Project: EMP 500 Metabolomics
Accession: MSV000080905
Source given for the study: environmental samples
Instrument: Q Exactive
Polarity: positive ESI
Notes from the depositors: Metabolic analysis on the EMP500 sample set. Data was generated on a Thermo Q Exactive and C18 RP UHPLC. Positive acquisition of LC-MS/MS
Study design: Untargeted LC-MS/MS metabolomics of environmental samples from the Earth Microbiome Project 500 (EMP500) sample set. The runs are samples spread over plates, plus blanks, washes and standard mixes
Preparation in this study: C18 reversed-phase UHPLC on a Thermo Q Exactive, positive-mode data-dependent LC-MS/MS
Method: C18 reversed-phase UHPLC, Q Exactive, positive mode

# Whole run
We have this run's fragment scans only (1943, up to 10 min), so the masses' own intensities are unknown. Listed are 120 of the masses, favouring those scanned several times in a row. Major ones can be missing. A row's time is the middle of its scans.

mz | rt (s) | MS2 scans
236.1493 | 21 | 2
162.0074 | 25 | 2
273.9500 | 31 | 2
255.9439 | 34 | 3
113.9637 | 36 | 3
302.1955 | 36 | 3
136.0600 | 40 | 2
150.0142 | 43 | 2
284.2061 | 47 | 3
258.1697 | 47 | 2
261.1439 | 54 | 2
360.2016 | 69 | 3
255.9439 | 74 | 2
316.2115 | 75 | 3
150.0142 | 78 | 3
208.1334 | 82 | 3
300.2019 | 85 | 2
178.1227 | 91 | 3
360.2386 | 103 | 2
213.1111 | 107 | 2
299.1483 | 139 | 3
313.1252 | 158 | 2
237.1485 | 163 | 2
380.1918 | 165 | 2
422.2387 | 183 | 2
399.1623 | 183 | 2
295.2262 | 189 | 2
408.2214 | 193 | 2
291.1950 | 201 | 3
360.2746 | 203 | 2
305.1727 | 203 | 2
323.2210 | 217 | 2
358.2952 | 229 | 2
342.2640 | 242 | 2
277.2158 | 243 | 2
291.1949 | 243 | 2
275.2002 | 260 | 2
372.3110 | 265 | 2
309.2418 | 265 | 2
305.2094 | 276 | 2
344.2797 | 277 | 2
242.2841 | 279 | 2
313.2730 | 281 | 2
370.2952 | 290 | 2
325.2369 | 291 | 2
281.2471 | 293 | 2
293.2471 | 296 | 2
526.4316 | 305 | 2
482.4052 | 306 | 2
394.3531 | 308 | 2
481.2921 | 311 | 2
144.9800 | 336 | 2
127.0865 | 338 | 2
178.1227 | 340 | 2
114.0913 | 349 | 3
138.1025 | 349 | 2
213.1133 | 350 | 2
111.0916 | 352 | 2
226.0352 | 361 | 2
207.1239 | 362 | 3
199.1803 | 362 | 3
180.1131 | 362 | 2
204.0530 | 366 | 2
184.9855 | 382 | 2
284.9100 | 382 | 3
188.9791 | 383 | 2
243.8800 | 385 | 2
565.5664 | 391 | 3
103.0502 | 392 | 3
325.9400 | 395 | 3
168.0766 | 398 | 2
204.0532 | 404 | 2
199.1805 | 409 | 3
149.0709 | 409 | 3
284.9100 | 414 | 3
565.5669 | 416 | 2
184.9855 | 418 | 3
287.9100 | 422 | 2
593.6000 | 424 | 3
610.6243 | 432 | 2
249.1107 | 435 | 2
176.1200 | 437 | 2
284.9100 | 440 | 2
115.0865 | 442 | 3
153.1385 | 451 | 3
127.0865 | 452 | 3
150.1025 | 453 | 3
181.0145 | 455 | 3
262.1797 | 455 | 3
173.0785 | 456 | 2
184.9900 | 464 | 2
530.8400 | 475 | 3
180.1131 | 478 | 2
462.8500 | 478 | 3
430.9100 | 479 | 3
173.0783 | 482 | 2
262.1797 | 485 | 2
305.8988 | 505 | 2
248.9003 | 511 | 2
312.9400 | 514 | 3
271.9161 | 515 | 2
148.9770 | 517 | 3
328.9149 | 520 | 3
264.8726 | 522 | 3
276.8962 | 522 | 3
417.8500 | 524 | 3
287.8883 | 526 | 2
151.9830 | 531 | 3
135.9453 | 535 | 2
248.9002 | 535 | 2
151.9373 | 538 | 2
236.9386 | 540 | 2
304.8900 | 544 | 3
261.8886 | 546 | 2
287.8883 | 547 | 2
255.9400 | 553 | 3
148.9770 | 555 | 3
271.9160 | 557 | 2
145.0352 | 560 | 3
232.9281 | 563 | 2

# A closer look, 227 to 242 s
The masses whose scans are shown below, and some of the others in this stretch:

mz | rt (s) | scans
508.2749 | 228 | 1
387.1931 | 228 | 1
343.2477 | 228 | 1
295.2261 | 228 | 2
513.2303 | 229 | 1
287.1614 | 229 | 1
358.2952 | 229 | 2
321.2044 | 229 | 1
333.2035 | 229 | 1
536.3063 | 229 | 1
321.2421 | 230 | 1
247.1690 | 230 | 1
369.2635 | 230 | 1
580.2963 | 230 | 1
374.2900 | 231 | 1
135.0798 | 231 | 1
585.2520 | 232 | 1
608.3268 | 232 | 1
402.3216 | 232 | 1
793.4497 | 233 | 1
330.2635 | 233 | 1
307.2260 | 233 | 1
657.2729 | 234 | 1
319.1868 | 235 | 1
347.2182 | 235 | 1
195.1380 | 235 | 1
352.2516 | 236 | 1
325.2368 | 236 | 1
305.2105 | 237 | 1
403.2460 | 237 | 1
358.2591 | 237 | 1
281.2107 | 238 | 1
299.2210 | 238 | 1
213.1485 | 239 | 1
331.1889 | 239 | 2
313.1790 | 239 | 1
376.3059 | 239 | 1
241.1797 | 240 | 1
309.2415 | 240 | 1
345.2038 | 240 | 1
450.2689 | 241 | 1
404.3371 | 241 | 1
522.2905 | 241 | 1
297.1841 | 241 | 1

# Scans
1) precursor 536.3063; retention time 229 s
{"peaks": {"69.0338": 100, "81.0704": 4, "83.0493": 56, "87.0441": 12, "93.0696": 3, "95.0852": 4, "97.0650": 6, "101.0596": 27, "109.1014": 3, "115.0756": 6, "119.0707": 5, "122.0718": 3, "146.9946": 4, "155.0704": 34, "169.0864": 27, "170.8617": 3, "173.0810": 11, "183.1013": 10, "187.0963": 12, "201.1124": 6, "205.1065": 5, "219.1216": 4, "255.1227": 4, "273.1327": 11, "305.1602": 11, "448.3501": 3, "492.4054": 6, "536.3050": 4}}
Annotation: C25H46NO11+; most likely C25H42O11 as [M+NH4]+. No structure assigned. Estimated probability 0.96.
Peak assignments:
- 69.0338 C4H5O+
- 83.0493 C5H7O+
- 87.0441 C4H7O2+
- 95.0852 C7H11+
- 97.0650 C6H9O+
- 101.0596 C5H9O2+
- 115.0756 C6H11O2+
- 119.0707 C5H11O3+
- 155.0704 C8H11O3+
- 169.0864 C9H13O3+
- 173.0810 C8H13O4+
- 183.1013 C10H15O3+
- 187.0963 C9H15O4+
- 201.1124 C10H17O4+
- 205.1065 C9H17O5+
- 273.1327 C13H21O6+
- 305.1602 C14H25O7+
- 536.3050 C25H46NO11+ precursor

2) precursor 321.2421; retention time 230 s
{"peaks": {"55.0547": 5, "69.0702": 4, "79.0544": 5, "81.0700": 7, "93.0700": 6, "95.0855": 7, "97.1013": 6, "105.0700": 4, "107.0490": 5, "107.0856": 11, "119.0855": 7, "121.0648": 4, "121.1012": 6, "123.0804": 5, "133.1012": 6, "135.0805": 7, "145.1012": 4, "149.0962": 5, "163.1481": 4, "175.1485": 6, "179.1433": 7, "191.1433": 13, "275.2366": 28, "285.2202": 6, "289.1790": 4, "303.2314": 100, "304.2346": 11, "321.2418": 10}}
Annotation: Ion formula C20H33O3+; adduct and structure open. Estimated probability 1.00.
Peak assignments:
- 55.0547 C4H7+
- 69.0702 C5H9+
- 79.0544 C6H7+
- 81.0700 C6H9+
- 93.0700 C7H9+
- 95.0855 C7H11+
- 97.1013 C7H13+
- 107.0490 C7H7O+
- 107.0856 C8H11+
- 119.0855 C9H11+
- 121.0648 C8H9O+
- 121.1012 C9H13+
- 123.0804 C8H11O+
- 133.1012 C10H13+
- 135.0805 C9H11O+
- 145.1012 C11H13+
- 149.0962 C10H13O+
- 163.1481 C12H19+
- 175.1485 C13H19+
- 179.1433 C12H19O+
- 191.1433 C13H19O+
- 275.2366 C19H31O+ (loss of CH2O2)
- 285.2202 C20H29O+ (loss of 2 H2O)
- 303.2314 C20H31O2+ (loss of H2O)
- 321.2418 C20H33O3+ precursor

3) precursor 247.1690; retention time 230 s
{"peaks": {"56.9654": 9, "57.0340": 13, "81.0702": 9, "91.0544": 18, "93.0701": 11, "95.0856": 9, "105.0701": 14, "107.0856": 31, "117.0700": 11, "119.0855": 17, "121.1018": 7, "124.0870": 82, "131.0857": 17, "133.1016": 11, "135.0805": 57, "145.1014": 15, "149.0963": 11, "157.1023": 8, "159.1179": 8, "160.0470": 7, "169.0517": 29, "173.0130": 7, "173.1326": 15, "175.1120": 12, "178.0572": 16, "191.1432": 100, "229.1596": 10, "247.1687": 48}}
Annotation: Ion formula C16H23O2+; adduct and structure open. Estimated probability 0.99.
Peak assignments:
- 57.0340 C3H5O+
- 81.0702 C6H9+
- 91.0544 C7H7+
- 93.0701 C7H9+
- 95.0856 C7H11+
- 105.0701 C8H9+
- 107.0856 C8H11+
- 117.0700 C9H9+
- 119.0855 C9H11+
- 121.1018 C9H13+
- 131.0857 C10H11+
- 133.1016 C10H13+
- 135.0805 C9H11O+
- 145.1014 C11H13+
- 149.0963 C10H13O+ (loss of C6H10O)
- 173.1326 C13H17+ (loss of C3H6O2)
- 175.1120 C12H15O+ (loss of C4H8O)
- 191.1432 C13H19O+ (loss of C3H4O)
- 229.1596 C16H21O+ (loss of H2O)
- 247.1687 C16H23O2+ precursor

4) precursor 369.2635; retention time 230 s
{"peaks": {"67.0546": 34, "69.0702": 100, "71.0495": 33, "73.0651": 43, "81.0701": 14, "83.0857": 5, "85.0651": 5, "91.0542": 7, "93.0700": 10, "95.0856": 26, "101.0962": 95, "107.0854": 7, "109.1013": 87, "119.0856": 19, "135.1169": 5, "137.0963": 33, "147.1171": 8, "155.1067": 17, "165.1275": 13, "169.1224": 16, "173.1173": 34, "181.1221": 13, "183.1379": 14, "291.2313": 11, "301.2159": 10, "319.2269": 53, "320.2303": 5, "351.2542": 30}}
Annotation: Ion formula C21H37O5+; adduct and structure open. Estimated probability 0.99.
Peak assignments:
- 67.0546 C5H7+
- 69.0702 C5H9+
- 71.0495 C4H7O+
- 73.0651 C4H9O+
- 81.0701 C6H9+
- 83.0857 C6H11+
- 85.0651 C5H9O+
- 91.0542 C7H7+
- 93.0700 C7H9+
- 95.0856 C7H11+
- 101.0962 C6H13O+
- 107.0854 C8H11+
- 109.1013 C8H13+
- 119.0856 C9H11+
- 135.1169 C10H15+
- 137.0963 C9H13O+
- 147.1171 C11H15+
- 155.1067 C9H15O2+
- 165.1275 C11H17O+
- 169.1224 C10H17O2+
- 173.1173 C9H17O3+
- 181.1221 C11H17O2+
- 183.1379 C11H19O2+
- 291.2313 C19H31O2+ (loss of C2H6O3)
- 301.2159 C20H29O2+
- 319.2269 C20H31O3+
- 351.2542 C21H35O4+ (loss of H2O)

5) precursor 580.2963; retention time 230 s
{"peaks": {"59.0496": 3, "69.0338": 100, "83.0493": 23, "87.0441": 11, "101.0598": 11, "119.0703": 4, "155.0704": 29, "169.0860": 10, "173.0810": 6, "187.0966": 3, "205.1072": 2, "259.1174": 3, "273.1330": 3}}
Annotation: C26H46NO13+; most likely C26H42O13 as [M+NH4]+. No structure assigned. Estimated probability 0.97.
Peak assignments:
- 69.0338 C4H5O+
- 83.0493 C5H7O+
- 87.0441 C4H7O2+
- 101.0598 C5H9O2+
- 155.0704 C8H11O3+
- 169.0860 C9H13O3+
- 173.0810 C8H13O4+

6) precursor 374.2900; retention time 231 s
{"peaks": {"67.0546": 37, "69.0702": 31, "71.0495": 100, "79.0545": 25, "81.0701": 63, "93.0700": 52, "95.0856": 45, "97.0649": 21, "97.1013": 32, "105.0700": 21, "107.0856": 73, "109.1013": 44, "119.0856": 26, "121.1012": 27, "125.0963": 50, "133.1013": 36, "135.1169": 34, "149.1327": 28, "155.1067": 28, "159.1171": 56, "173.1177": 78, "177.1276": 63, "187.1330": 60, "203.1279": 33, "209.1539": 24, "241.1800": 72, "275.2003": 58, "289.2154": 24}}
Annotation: C20H40NO5+; most likely C20H36O5 as [M+NH4]+. No structure assigned. Estimated probability 0.93.
Peak assignments:
- 67.0546 C5H7+
- 69.0702 C5H9+
- 71.0495 C4H7O+
- 79.0545 C6H7+
- 81.0701 C6H9+
- 93.0700 C7H9+
- 95.0856 C7H11+
- 97.0649 C6H9O+
- 97.1013 C7H13+
- 105.0700 C8H9+
- 107.0856 C8H11+
- 109.1013 C8H13+
- 119.0856 C9H11+
- 121.1012 C9H13+
- 125.0963 C8H13O+
- 133.1013 C10H13+
- 135.1169 C10H15+
- 149.1327 C11H17+
- 155.1067 C9H15O2+
- 159.1171 C12H15+
- 173.1177 C9H17O3+
- 177.1276 C12H17O+
- 187.1330 C10H19O3+
- 203.1279 C10H19O4+
- 241.1800 C14H25O3+
- 275.2003 C18H27O2+
- 289.2154 C19H29O2+

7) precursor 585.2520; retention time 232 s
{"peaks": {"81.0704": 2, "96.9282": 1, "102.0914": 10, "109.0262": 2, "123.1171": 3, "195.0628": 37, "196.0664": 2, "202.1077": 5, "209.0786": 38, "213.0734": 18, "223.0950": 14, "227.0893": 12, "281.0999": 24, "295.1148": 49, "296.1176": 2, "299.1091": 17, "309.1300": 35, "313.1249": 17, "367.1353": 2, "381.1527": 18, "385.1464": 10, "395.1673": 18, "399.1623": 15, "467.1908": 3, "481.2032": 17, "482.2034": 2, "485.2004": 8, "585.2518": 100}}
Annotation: Appears at about the same time as scan 5, and together they fit one molecule, C26H42O13, as [M+NH4]+ there and [M+Na]+ here. So this ion is probably C26H42NaO13+.
Peak assignments:
- 123.1171 C9H15+
- 195.0628 C8H12NaO4+
- 209.0786 C9H14NaO4+
- 213.0734 C8H14NaO5+
- 223.0950 C10H16NaO4+
- 227.0893 C9H16NaO5+
- 281.0999 C12H18NaO6+
- 295.1148 C13H20NaO6+
- 299.1091 C12H20NaO7+
- 309.1300 C14H22NaO6+
- 313.1249 C13H22NaO7+
- 367.1353 C16H24NaO8+
- 385.1464 C16H26NaO9+
- 395.1673 C18H28NaO8+
- 399.1623 C17H28NaO9+
- 481.2032 C22H34NaO10+
- 585.2518 C26H42NaO13+ precursor

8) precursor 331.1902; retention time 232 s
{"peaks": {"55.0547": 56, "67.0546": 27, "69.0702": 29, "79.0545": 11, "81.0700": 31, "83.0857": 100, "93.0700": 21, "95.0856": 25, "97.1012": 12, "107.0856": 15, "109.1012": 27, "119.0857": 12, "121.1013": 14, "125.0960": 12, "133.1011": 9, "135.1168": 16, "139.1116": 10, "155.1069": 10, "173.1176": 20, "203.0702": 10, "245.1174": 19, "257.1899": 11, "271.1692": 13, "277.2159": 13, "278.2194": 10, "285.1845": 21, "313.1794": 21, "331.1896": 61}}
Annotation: Ion formula C20H27O4+; adduct and structure open. Estimated probability 1.00.
Peak assignments:
- 55.0547 C4H7+
- 67.0546 C5H7+
- 69.0702 C5H9+
- 79.0545 C6H7+
- 81.0700 C6H9+
- 83.0857 C6H11+
- 93.0700 C7H9+
- 95.0856 C7H11+
- 97.1012 C7H13+
- 107.0856 C8H11+
- 109.1012 C8H13+
- 119.0857 C9H11+
- 121.1013 C9H13+
- 125.0960 C8H13O+
- 133.1011 C10H13+
- 135.1168 C10H15+
- 139.1116 C9H15O+
- 155.1069 C9H15O2+
- 173.1176 C9H17O3+
- 203.0702 C12H11O3+
- 245.1174 C15H17O3+ (loss of C5H10O)
- 257.1899 C18H25O+ (loss of C2H2O3)
- 271.1692 C18H23O2+ (loss of C2H4O2)
- 285.1845 C19H25O2+ (loss of CH2O2)
- 313.1794 C20H25O3+ (loss of H2O)
- 331.1896 C20H27O4+ precursor

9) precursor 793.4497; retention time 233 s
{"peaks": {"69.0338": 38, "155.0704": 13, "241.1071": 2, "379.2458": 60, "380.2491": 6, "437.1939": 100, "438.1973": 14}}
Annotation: Fragments with one fitting formula: 155.0704 C8H11O3+, 69.0338 C4H5O+. Formula: undetermined. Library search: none.

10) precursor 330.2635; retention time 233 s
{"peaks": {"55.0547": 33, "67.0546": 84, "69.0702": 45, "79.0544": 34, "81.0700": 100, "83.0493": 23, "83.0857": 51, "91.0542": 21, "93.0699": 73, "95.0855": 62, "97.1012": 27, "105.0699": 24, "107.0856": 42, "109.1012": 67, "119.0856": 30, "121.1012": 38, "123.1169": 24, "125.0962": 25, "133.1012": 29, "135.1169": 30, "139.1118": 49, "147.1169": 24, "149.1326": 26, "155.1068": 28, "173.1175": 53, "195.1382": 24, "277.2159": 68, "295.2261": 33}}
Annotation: Ion formula C18H36NO4+; adduct and structure open. Estimated probability 1.00.
Peak assignments:
- 55.0547 C4H7+
- 67.0546 C5H7+
- 69.0702 C5H9+
- 79.0544 C6H7+
- 81.0700 C6H9+
- 83.0493 C5H7O+
- 83.0857 C6H11+
- 91.0542 C7H7+
- 93.0699 C7H9+
- 95.0855 C7H11+
- 97.1012 C7H13+
- 105.0699 C8H9+
- 107.0856 C8H11+
- 109.1012 C8H13+
- 119.0856 C9H11+
- 121.1012 C9H13+
- 123.1169 C9H15+
- 125.0962 C8H13O+
- 133.1012 C10H13+
- 135.1169 C10H15+
- 139.1118 C9H15O+
- 147.1169 C11H15+
- 149.1326 C11H17+
- 155.1068 C9H15O2+
- 173.1175 C9H17O3+
- 277.2159 C18H29O2+ (loss of 2 H2O + NH3)
- 295.2261 C18H31O3+ (loss of H2O + NH3)

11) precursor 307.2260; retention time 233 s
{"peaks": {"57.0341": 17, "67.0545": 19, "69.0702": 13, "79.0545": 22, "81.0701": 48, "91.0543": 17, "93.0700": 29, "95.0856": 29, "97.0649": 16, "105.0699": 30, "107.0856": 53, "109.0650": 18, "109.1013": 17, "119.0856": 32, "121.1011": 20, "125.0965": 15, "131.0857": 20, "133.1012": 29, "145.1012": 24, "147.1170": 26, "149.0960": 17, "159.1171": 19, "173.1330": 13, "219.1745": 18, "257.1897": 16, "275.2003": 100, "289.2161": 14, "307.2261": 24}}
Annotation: Ion formula C19H31O3+; adduct and structure open. Estimated probability 1.00.
Peak assignments:
- 57.0341 C3H5O+
- 67.0545 C5H7+
- 69.0702 C5H9+
- 79.0545 C6H7+
- 81.0701 C6H9+
- 91.0543 C7H7+
- 93.0700 C7H9+
- 95.0856 C7H11+
- 97.0649 C6H9O+
- 105.0699 C8H9+
- 107.0856 C8H11+
- 109.0650 C7H9O+
- 109.1013 C8H13+
- 119.0856 C9H11+
- 121.1011 C9H13+
- 125.0965 C8H13O+
- 131.0857 C10H11+
- 133.1012 C10H13+
- 145.1012 C11H13+
- 147.1170 C11H15+
- 149.0960 C10H13O+
- 159.1171 C12H15+
- 173.1330 C13H17+
- 219.1745 C15H23O+ (loss of C4H8O2)
- 257.1897 C18H25O+
- 275.2003 C18H27O2+ (loss of CH4O)
- 289.2161 C19H29O2+ (loss of H2O)
- 307.2261 C19H31O3+ precursor

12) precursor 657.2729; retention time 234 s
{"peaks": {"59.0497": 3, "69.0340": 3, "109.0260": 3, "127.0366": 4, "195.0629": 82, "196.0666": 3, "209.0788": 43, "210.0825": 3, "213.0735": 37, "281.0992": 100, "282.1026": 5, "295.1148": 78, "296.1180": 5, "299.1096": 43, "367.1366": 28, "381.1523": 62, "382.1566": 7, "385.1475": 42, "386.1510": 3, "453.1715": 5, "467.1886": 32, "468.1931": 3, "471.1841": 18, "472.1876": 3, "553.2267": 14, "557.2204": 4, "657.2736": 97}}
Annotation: C29H46NaO15+; most likely C29H46O15 as [M+Na]+. No structure assigned. Estimated probability 0.99.
Ranked candidates for C29H46O15 [M+Na]+:
- COC(=O)CC(C)OC(=O)CC(C)OC(=O)CC(C)OC(=O)CC(C)OC(=O)CC(C)OC(=O)CC(C)OC(=O)CC(C)O (in silico) (18%)
- other (82%)
Peak assignments:
- 195.0629 C8H12NaO4+
- 209.0788 C9H14NaO4+
- 213.0735 C8H14NaO5+
- 281.0992 C12H18NaO6+
- 295.1148 C13H20NaO6+
- 299.1096 C12H20NaO7+
- 367.1366 C16H24NaO8+
- 381.1523 C17H26NaO8+
- 453.1715 C20H30NaO10+
- 467.1886 C21H32NaO10+
- 657.2736 C29H46NaO15+ precursor

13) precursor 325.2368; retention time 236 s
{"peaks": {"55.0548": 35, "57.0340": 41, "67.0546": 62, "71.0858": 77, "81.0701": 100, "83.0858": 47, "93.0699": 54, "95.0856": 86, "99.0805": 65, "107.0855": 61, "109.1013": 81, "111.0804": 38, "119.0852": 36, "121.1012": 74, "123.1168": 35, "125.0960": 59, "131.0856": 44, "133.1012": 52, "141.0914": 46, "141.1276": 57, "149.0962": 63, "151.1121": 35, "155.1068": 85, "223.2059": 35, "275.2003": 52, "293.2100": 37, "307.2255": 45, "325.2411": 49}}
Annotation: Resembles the [M+H]+ spectrum of FA 18:3;O (m/z 295.2268); the precursor differs by +CH2O. So [M+H]+ of C19H32O4. The formula is firmer than the structure.
Peak assignments:
- 55.0548 C4H7+
- 57.0340 C3H5O+
- 67.0546 C5H7+
- 71.0858 C5H11+
- 81.0701 C6H9+
- 83.0858 C6H11+
- 93.0699 C7H9+
- 95.0856 C7H11+
- 99.0805 C6H11O+
- 107.0855 C8H11+
- 109.1013 C8H13+
- 111.0804 C7H11O+
- 119.0852 C9H11+
- 121.1012 C9H13+
- 123.1168 C9H15+
- 125.0960 C8H13O+
- 131.0856 C10H11+
- 133.1012 C10H13+
- 149.0962 C10H13O+
- 151.1121 C10H15O+
- 155.1068 C9H15O2+
- 307.2255 C19H31O3+ (loss of H2O)
- 325.2411 C19H33O4+ precursor

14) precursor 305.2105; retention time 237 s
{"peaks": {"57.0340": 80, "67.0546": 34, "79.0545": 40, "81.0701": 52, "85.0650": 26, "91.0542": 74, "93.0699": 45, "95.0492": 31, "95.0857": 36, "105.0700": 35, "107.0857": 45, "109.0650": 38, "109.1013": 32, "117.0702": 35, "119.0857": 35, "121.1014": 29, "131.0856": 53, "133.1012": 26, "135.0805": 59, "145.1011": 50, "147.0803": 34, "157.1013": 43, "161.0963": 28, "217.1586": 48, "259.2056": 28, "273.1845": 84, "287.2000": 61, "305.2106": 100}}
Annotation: Ion formula C19H29O3+; adduct and structure open. Estimated probability 1.00.
Peak assignments:
- 57.0340 C3H5O+
- 67.0546 C5H7+
- 79.0545 C6H7+
- 81.0701 C6H9+
- 85.0650 C5H9O+
- 91.0542 C7H7+
- 93.0699 C7H9+
- 95.0492 C6H7O+
- 95.0857 C7H11+
- 105.0700 C8H9+
- 107.0857 C8H11+
- 109.0650 C7H9O+
- 109.1013 C8H13+
- 117.0702 C9H9+
- 119.0857 C9H11+
- 121.1014 C9H13+
- 131.0856 C10H11+
- 133.1012 C10H13+
- 135.0805 C9H11O+
- 145.1011 C11H13+
- 147.0803 C10H11O+
- 157.1013 C12H13+
- 161.0963 C11H13O+
- 217.1586 C15H21O+ (loss of C4H8O2)
- 259.2056 C18H27O+ (loss of CH2O2)
- 273.1845 C18H25O2+ (loss of CH4O)
- 287.2000 C19H27O2+ (loss of H2O)
- 305.2106 C19H29O3+ precursor

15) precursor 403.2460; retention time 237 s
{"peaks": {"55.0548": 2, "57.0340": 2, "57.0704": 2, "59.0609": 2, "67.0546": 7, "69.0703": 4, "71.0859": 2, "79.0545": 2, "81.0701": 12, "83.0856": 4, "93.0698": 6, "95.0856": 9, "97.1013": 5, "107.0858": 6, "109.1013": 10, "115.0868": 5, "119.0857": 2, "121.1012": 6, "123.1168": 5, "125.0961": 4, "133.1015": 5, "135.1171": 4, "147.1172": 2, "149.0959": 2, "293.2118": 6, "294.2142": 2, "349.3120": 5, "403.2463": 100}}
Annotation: Ion formula probably C22H36NaO5+. Estimated probability 0.86.
Peak assignments:
- 55.0548 C4H7+
- 57.0340 C3H5O+
- 57.0704 C4H9+
- 67.0546 C5H7+
- 69.0703 C5H9+
- 71.0859 C5H11+
- 79.0545 C6H7+
- 81.0701 C6H9+
- 83.0856 C6H11+
- 93.0698 C7H9+
- 95.0856 C7H11+
- 97.1013 C7H13+
- 107.0858 C8H11+
- 109.1013 C8H13+
- 119.0857 C9H11+
- 121.1012 C9H13+
- 123.1168 C9H15+
- 125.0961 C8H13O+
- 133.1015 C10H13+
- 135.1171 C10H15+
- 147.1172 C11H15+
- 149.0959 C10H13O+
- 293.2118 C18H29O3+
- 403.2463 C22H36NaO5+ precursor

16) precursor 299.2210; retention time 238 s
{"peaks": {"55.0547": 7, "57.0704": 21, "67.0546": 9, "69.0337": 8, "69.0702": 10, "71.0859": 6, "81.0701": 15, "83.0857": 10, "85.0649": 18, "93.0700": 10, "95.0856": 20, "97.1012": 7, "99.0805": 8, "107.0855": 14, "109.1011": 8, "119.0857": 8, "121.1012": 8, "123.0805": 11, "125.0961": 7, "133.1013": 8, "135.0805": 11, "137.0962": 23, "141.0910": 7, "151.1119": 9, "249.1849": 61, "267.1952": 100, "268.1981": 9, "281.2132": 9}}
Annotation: C17H31O4+; most likely C17H30O4 as [M+H]+. No structure assigned. Estimated probability 0.97.
Peak assignments:
- 55.0547 C4H7+
- 57.0704 C4H9+
- 67.0546 C5H7+
- 69.0337 C4H5O+
- 69.0702 C5H9+
- 71.0859 C5H11+
- 81.0701 C6H9+
- 83.0857 C6H11+
- 85.0649 C5H9O+
- 93.0700 C7H9+
- 95.0856 C7H11+
- 97.1012 C7H13+
- 99.0805 C6H11O+
- 107.0855 C8H11+
- 109.1011 C8H13+
- 119.0857 C9H11+
- 121.1012 C9H13+
- 123.0805 C8H11O+
- 125.0961 C8H13O+
- 133.1013 C10H13+
- 135.0805 C9H11O+
- 137.0962 C9H13O+
- 141.0910 C8H13O2+
- 151.1119 C10H15O+
- 249.1849 C16H25O2+
- 267.1952 C16H27O3+ (loss of CH4O)

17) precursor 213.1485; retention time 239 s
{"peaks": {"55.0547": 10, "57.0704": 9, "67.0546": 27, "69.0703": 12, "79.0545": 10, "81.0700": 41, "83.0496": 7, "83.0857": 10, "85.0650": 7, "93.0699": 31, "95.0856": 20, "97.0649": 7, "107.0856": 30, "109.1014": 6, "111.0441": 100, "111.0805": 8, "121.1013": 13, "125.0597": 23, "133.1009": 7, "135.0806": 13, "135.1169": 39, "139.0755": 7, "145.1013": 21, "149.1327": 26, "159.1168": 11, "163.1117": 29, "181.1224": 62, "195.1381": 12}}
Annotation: C12H21O3+; most likely C12H20O3 as [M+H]+. No structure assigned. Estimated probability 0.94.
Peak assignments:
- 55.0547 C4H7+
- 57.0704 C4H9+
- 67.0546 C5H7+
- 69.0703 C5H9+
- 79.0545 C6H7+
- 81.0700 C6H9+
- 83.0496 C5H7O+
- 83.0857 C6H11+
- 85.0650 C5H9O+
- 93.0699 C7H9+
- 95.0856 C7H11+
- 97.0649 C6H9O+
- 107.0856 C8H11+
- 109.1014 C8H13+
- 111.0441 C6H7O2+
- 111.0805 C7H11O+
- 121.1013 C9H13+ (loss of C3H8O3)
- 125.0597 C7H9O2+ (loss of C5H12O)
- 133.1009 C10H13+
- 135.0806 C9H11O+
- 135.1169 C10H15+ (loss of C2H6O3)
- 139.0755 C8H11O2+ (loss of C4H10O)
- 145.1013 C11H13+
- 149.1327 C11H17+ (loss of CH2O2 + H2O)
- 159.1168 C12H15+ (loss of 3 H2O)
- 163.1117 C11H15O+
- 181.1224 C11H17O2+ (loss of CH4O)
- 195.1381 C12H19O2+ (loss of H2O)

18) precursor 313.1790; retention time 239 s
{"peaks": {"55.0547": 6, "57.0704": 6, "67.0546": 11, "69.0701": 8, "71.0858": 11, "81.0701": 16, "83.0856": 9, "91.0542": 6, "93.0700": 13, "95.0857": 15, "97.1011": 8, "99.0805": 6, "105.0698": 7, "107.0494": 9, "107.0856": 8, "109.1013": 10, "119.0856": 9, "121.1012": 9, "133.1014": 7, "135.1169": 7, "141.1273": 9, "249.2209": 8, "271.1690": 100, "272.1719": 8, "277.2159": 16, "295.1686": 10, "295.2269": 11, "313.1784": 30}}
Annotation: Ion formula C20H25O3+; adduct and structure open. Estimated probability 0.94.
Peak assignments:
- 55.0547 C4H7+
- 57.0704 C4H9+
- 67.0546 C5H7+
- 69.0701 C5H9+
- 71.0858 C5H11+
- 81.0701 C6H9+
- 83.0856 C6H11+
- 91.0542 C7H7+
- 93.0700 C7H9+
- 95.0857 C7H11+
- 97.1011 C7H13+
- 99.0805 C6H11O+
- 105.0698 C8H9+
- 107.0494 C7H7O+
- 107.0856 C8H11+
- 109.1013 C8H13+
- 119.0856 C9H11+
- 121.1012 C9H13+
- 133.1014 C10H13+
- 135.1169 C10H15+
- 141.1273 C9H17O+
- 271.1690 C18H23O2+ (loss of C2H2O)
- 295.1686 C20H23O2+ (loss of H2O)
- 313.1784 C20H25O3+ precursor

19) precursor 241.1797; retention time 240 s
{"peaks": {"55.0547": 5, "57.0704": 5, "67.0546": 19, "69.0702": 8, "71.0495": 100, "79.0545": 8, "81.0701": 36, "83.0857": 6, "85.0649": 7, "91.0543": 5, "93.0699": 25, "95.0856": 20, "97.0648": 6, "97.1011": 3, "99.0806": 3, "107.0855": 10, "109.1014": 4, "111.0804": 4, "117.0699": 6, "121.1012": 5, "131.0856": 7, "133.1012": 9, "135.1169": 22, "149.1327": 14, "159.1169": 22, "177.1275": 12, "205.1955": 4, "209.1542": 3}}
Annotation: Ion formula C14H25O3+; adduct and structure open. Estimated probability 0.99.
Peak assignments:
- 55.0547 C4H7+
- 57.0704 C4H9+
- 67.0546 C5H7+
- 69.0702 C5H9+
- 71.0495 C4H7O+
- 79.0545 C6H7+
- 81.0701 C6H9+
- 83.0857 C6H11+
- 85.0649 C5H9O+
- 91.0543 C7H7+
- 93.0699 C7H9+
- 95.0856 C7H11+
- 97.0648 C6H9O+
- 107.0855 C8H11+
- 111.0804 C7H11O+
- 117.0699 C9H9+
- 121.1012 C9H13+
- 131.0856 C10H11+
- 135.1169 C10H15+
- 149.1327 C11H17+ (loss of C3H8O3)
- 159.1169 C12H15+
- 177.1275 C12H17O+

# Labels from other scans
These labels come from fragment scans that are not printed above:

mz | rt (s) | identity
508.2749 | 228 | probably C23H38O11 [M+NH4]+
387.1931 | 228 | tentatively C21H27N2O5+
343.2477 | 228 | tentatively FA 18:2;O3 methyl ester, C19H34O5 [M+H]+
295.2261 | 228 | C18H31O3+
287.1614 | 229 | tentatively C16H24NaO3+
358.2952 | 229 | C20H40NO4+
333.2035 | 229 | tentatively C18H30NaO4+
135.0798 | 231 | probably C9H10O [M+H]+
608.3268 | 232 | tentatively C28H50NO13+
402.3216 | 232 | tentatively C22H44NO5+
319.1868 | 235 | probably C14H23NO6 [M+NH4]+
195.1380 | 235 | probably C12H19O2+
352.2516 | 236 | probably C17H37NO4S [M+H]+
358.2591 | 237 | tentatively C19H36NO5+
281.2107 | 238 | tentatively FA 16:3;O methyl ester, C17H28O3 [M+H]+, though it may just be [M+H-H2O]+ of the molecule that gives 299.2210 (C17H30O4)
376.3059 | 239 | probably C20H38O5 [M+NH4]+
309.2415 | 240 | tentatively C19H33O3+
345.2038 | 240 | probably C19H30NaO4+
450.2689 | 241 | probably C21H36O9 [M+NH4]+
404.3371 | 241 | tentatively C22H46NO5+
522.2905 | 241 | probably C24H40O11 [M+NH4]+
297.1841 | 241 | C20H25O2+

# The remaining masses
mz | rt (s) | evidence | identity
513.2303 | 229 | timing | probably [M+Na]+ of the molecule that gives 508.2749 (C23H38O11)
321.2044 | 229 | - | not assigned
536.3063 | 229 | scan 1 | probably C25H42O11 [M+NH4]+
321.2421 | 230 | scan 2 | C20H33O3+
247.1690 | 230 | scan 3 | C16H23O2+
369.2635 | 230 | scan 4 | C21H37O5+
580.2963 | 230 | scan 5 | probably C26H42O13 [M+NH4]+
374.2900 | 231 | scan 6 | probably C20H36O5 [M+NH4]+
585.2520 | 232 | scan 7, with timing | probably [M+Na]+ of the molecule that gives 580.2963 (C26H42O13)
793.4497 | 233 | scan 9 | not assigned
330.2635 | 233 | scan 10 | C18H36NO4+
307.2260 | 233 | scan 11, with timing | probably [M+H-H2O]+ of the molecule that gives 325.2368 (C19H32O4)
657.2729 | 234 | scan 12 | probably C29H46O15 [M+Na]+
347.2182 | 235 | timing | probably [M+Na]+ of the molecule that gives 325.2368 (C19H32O4)
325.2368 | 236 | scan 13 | probably C19H32O4 [M+H]+
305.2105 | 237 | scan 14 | C19H29O3+
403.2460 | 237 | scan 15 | tentatively C22H36NaO5+
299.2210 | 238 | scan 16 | probably C17H30O4 [M+H]+
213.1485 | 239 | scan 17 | probably C12H20O3 [M+H]+
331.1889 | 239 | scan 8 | C20H27O4+
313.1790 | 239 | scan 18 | C20H25O3+
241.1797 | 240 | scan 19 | C14H25O3+

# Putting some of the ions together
- At 228 s, 2 masses probably come from one molecule, C23H38O11: 508.2749 [M+NH4]+ and 513.2303 [M+Na]+.
- At 230 s, 2 masses probably come from one molecule, C26H42O13: 580.2963 [M+NH4]+ and 585.2520 [M+Na]+.
- At 236 s, 3 masses probably come from one molecule, C19H32O4: 325.2368 [M+H]+, 347.2182 [M+Na]+ and 307.2260 [M+H-H2O]+.